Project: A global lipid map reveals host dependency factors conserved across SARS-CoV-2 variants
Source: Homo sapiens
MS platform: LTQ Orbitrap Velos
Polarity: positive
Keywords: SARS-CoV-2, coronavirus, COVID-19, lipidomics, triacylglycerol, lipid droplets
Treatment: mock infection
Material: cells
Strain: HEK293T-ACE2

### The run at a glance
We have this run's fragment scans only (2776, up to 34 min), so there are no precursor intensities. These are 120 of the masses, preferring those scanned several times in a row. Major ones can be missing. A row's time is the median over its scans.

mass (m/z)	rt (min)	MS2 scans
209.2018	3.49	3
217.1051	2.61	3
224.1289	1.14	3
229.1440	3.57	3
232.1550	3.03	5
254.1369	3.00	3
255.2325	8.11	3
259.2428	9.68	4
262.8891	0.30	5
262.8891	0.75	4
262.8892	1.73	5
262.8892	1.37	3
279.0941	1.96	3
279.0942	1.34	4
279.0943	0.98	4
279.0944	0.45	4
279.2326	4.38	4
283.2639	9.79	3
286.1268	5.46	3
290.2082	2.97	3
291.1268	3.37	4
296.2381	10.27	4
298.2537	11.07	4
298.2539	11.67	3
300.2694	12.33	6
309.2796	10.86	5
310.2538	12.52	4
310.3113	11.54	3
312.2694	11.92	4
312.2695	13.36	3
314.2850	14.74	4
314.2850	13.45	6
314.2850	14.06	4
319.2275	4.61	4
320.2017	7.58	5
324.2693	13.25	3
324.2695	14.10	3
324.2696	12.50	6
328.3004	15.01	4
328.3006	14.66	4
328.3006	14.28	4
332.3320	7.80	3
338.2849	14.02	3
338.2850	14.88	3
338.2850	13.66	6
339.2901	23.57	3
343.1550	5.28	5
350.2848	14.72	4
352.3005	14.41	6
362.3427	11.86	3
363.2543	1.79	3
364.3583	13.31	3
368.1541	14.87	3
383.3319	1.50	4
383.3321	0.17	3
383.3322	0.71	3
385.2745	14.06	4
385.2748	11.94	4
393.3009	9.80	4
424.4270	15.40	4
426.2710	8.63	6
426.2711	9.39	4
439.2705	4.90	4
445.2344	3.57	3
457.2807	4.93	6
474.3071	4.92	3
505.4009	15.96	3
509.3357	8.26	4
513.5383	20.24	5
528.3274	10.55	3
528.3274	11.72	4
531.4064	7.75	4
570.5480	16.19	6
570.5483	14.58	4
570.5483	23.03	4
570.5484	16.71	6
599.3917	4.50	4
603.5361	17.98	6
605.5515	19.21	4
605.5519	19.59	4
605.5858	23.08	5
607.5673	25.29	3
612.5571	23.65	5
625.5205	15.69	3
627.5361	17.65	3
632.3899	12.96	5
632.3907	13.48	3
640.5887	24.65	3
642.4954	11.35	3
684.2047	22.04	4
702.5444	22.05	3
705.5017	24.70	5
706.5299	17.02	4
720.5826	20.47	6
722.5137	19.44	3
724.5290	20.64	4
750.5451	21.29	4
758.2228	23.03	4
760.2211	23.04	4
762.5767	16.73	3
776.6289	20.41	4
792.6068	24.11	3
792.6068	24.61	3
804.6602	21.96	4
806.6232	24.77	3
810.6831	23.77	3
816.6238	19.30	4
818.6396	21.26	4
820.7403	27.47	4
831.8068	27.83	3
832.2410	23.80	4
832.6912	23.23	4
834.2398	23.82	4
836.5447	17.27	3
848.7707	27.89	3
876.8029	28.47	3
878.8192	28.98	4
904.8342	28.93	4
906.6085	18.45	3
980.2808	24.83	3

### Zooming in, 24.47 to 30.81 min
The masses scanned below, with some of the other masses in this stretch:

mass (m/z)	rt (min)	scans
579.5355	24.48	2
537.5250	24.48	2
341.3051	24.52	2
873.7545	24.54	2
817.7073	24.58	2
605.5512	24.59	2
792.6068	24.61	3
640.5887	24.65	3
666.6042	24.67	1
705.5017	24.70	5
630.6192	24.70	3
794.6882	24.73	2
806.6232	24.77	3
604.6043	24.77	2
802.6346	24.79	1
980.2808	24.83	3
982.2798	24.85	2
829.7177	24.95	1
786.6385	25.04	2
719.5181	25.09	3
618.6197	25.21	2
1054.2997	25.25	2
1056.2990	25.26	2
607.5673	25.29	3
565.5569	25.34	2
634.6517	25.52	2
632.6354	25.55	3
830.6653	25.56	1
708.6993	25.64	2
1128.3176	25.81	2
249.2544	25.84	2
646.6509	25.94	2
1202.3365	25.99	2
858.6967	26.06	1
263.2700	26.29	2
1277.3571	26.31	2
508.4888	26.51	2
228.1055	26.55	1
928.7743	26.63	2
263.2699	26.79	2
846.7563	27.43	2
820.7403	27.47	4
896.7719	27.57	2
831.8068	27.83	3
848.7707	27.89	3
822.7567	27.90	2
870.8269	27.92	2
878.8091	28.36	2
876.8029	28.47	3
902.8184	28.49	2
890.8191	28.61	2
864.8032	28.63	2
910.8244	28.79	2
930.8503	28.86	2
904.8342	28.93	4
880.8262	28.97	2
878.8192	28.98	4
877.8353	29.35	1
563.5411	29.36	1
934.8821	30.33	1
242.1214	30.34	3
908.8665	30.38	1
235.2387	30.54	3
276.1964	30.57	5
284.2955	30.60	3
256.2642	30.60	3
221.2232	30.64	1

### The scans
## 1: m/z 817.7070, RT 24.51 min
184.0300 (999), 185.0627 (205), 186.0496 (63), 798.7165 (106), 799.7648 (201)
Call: Ion formula probably C47H96N2O6P+. The selected precursor is its M+2 isotope peak.

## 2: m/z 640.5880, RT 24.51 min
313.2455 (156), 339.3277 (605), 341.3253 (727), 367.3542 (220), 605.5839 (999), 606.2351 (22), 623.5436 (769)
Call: Ion formula probably C39H78NO5+. Some main peaks are unassigned, so the spectrum may be mixed.

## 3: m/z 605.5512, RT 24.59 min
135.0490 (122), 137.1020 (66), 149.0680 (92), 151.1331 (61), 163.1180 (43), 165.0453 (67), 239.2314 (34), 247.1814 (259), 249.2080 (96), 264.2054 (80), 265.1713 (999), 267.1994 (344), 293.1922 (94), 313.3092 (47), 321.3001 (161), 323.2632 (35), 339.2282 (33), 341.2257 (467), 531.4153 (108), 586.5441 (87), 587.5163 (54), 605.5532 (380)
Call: The ion is C39H73O4+. A better scan would help confirm this. Some main peaks are unassigned, so the spectrum may be mixed.

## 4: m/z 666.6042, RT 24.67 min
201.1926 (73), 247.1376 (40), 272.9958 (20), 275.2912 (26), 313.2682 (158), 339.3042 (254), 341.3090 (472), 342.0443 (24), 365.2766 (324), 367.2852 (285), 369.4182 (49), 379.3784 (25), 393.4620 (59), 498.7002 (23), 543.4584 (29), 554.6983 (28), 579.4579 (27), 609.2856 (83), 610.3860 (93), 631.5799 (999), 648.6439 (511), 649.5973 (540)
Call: Ion formula probably C41H80NO5+. Some main peaks are unassigned, so the spectrum may be mixed.

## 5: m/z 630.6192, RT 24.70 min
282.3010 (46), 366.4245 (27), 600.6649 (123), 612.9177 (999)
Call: Reads as inorganic or metal-containing ion.

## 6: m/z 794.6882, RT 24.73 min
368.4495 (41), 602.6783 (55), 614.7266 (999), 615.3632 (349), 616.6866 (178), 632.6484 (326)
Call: The ion is C48H92NO7+. A better scan would help confirm this. Some main peaks are unassigned, so the spectrum may be mixed.

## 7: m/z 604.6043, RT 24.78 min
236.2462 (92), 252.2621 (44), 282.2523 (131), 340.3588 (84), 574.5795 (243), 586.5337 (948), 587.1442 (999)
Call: The ion is C40H78NO2+. A better scan would help confirm this. Some main peaks are unassigned, so the spectrum may be mixed.

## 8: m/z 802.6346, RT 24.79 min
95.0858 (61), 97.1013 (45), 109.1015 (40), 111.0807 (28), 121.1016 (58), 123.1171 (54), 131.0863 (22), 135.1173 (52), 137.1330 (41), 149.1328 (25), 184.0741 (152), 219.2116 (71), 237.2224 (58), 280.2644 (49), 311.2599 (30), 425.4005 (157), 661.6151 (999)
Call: The ion is C45H89NO8P+. Likely class: Glycerophospholipids.
Annotated peaks: 661.6151 C43H81O4+ | 425.4005 C27H53O3+ | 280.2644 C18H34NO+ | 237.2224 C16H29O+ | 219.2116 C16H27+ | 184.0741 C5H15NO4P+ | 137.1330 C10H17+ | 135.1173 C10H15+ | 123.1171 C9H15+ | 121.1016 C9H13+ | 97.1013 C7H13+ | 95.0858 C7H11+

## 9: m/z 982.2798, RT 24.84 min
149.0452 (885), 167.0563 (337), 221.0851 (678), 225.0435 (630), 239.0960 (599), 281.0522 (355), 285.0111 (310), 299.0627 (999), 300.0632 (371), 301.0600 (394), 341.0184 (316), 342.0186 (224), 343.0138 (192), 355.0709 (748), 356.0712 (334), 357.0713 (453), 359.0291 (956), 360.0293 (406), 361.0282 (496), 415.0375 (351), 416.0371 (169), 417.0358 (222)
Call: By mass alone: 149.0452 C5H9O5+.

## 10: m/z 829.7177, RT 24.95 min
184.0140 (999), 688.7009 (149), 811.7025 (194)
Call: Likely the lipid PE-Cer 46:1;O2 (C48H97N2O6P, [M+H]+).
Annotated peaks: 688.7009 C46H90NO2+

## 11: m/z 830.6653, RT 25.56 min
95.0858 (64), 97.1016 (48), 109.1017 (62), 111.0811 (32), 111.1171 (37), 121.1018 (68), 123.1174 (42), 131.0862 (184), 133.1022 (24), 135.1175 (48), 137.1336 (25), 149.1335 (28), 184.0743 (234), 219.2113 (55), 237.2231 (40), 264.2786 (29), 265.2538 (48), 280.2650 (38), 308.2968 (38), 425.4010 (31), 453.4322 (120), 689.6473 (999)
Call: The ion is C47H93NO8P+. Likely class: Glycerophospholipids.
Annotated peaks: 689.6473 C45H85O4+ | 453.4322 C29H57O3+ | 265.2538 C18H33O+ | 219.2113 C16H27+ | 184.0743 C5H15NO4P+ | 135.1175 C10H15+ | 131.0862 C10H11+ | 123.1174 C9H15+ | 121.1018 C9H13+ | 109.1017 C8H13+ | 97.1016 C7H13+ | 95.0858 C7H11+

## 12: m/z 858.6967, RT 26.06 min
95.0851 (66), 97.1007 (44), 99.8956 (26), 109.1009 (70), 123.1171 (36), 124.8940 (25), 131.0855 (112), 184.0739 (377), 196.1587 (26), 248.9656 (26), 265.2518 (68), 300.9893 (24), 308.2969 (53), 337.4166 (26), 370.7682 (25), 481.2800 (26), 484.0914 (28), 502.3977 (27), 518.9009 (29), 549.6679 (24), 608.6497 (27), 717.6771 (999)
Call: The ion is C49H97NO8P+. Likely class: Glycerophospholipids.
Annotated peaks: 717.6771 C47H89O4+ | 308.2969 C20H38NO+ | 184.0739 C5H15NO4P+ | 131.0855 C10H11+ | 109.1009 C8H13+ | 97.1007 C7H13+ | 95.0851 C7H11+

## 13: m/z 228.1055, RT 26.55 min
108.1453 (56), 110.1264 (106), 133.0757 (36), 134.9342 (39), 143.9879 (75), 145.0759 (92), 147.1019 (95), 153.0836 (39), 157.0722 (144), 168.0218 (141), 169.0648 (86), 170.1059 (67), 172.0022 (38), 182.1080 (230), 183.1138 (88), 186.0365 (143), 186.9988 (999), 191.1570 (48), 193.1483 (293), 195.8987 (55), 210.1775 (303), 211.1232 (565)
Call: Unassigned.

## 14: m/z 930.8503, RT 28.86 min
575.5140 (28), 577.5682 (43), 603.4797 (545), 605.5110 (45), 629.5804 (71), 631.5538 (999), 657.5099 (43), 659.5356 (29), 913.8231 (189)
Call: The ion is C59H112NO6+. Likely class: Glycerolipids.
Annotated peaks: 913.8231 C59H109O6+ (NH3 lost) | 631.5538 C40H73NO4+•

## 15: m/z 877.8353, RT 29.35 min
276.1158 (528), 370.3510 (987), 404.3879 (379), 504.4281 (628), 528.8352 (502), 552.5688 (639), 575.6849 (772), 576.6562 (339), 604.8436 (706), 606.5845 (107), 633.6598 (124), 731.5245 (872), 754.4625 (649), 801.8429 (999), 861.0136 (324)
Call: Ion formula probably C55H109N2O5+. This ion alone may not settle the call.

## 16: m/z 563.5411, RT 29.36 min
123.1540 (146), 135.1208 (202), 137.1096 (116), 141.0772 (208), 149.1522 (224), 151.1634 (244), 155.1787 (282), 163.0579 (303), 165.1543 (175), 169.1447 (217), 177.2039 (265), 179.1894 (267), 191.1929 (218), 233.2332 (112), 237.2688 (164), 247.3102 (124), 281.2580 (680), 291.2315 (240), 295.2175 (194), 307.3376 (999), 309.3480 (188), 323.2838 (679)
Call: Ion formula probably C37H71O3+.

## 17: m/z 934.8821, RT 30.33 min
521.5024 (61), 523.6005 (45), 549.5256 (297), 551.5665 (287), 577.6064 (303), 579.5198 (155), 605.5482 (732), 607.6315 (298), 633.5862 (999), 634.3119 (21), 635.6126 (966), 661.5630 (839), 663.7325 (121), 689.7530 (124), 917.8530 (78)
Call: The ion is C59H116NO6+.

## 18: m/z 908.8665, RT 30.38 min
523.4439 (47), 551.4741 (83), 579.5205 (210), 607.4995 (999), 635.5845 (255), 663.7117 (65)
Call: The ion is C57H114NO6+. Some main peaks are unassigned, so the spectrum may be mixed.

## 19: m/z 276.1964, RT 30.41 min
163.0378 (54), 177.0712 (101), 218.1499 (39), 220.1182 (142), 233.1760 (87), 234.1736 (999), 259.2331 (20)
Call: The ion is C17H26NO2+. A better scan would help confirm this. Some main peaks are unassigned, so the spectrum may be mixed.

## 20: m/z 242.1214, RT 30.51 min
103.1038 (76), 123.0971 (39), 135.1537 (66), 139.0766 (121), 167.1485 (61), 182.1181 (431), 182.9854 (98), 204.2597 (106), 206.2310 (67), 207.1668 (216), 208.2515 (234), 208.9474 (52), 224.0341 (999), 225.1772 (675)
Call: Ion formula probably C12H20NO2S+. A better scan would help confirm this. Some main peaks are unassigned, so the spectrum may be mixed.

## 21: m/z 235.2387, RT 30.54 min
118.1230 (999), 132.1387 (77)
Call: Ion formula probably C12H31N2O2+.
Annotated peaks: 132.1387 C7H18NO+ | 118.1230 C6H16NO+

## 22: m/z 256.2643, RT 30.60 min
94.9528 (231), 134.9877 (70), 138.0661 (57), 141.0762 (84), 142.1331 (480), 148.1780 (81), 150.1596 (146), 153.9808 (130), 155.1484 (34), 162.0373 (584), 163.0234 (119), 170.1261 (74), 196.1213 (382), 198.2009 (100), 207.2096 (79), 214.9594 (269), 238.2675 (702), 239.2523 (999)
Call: Ion formula probably C16H34NO+. A better scan would help confirm this. Some main peaks are unassigned, so the spectrum may be mixed.

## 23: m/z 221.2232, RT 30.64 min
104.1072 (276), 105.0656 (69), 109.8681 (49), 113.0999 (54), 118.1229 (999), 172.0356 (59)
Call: By mass alone: 118.1229 C6H16NO+, 104.1072 C5H14NO+. Often a marker: 104.1072 (choline); isomers are possible.

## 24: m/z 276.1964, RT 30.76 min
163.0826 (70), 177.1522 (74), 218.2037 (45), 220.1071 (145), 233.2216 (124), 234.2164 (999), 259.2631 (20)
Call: The ion is C17H26NO2+. A better scan would help confirm this. Some main peaks are unassigned, so the spectrum may be mixed.

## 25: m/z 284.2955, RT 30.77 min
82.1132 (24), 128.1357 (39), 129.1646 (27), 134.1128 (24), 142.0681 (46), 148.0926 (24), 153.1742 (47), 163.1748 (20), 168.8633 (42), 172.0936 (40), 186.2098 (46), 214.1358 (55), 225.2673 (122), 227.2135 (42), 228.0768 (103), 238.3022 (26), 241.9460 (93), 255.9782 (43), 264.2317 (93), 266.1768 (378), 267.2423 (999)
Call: Ion formula probably C18H38NO+. Some main peaks are unassigned, so the spectrum may be mixed.

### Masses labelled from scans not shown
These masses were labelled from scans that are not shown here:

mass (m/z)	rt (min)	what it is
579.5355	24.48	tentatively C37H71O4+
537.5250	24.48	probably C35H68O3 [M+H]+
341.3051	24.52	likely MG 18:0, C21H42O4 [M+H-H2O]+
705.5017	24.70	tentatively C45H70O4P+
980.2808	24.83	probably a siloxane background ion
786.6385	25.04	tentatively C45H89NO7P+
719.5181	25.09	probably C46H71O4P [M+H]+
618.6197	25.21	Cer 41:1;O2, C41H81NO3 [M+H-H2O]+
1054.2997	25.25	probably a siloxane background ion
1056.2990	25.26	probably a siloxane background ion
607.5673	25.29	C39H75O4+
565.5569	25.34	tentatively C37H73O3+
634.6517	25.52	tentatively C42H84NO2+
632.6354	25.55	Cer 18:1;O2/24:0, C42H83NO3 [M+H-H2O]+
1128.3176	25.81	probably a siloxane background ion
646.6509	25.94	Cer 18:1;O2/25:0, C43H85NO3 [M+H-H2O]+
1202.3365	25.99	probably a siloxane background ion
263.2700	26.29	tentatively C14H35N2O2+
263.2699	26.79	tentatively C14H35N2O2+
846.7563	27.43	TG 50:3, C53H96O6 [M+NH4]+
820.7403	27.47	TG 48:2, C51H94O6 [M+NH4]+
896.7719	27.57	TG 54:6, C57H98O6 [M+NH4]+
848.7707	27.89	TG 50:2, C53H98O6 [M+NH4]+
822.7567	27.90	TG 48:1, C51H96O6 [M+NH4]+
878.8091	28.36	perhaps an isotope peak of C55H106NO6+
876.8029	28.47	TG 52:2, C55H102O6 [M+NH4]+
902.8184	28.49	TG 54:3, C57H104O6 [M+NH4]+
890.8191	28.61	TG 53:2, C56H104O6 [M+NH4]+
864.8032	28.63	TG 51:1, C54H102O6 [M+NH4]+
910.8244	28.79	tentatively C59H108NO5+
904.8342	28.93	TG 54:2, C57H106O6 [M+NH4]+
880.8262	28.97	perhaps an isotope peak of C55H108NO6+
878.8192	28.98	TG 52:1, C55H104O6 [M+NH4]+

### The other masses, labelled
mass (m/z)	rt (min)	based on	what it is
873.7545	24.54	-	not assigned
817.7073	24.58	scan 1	perhaps an isotope peak of C47H96N2O6P+
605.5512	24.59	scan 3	probably C39H73O4+ (the spectrum may be mixed)
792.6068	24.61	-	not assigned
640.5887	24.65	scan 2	tentatively C39H78NO5+ (the spectrum may be mixed)
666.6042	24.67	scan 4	tentatively C41H80NO5+ (the spectrum may be mixed)
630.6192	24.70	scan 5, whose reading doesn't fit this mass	not assigned
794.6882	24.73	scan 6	probably C48H92NO7+ (the spectrum may be mixed)
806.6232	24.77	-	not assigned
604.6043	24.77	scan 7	probably C40H78NO2+ (the spectrum may be mixed)
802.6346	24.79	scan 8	C45H89NO8P+
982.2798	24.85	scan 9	not assigned
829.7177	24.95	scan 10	likely PE-Cer 46:1;O2, C48H97N2O6P [M+H]+
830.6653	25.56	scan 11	C47H93NO8P+
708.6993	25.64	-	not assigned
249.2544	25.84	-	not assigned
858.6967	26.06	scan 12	C49H97NO8P+
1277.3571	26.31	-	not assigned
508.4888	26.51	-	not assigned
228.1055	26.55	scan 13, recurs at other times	not assigned (perhaps background, or a peak's tail)
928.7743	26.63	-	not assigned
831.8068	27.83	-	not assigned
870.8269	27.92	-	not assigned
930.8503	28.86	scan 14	C59H112NO6+
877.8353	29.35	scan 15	tentatively C55H109N2O5+
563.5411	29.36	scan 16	tentatively C37H71O3+
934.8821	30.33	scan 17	probably C59H116NO6+
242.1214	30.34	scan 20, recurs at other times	tentatively C12H20NO2S+ (the spectrum may be mixed) (perhaps background, or a peak's tail)
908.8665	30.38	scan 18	probably C57H114NO6+ (the spectrum may be mixed)
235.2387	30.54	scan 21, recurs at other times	tentatively C12H31N2O2+ (perhaps background, or a peak's tail)
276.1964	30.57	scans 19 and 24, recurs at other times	probably C17H26NO2+ (the spectrum may be mixed) (perhaps background, or a peak's tail)
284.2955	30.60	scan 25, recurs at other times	tentatively C18H38NO+ (the spectrum may be mixed) (perhaps background, or a peak's tail)
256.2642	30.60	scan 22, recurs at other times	tentatively C16H34NO+ (the spectrum may be mixed) (perhaps background, or a peak's tail)
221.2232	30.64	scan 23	not assigned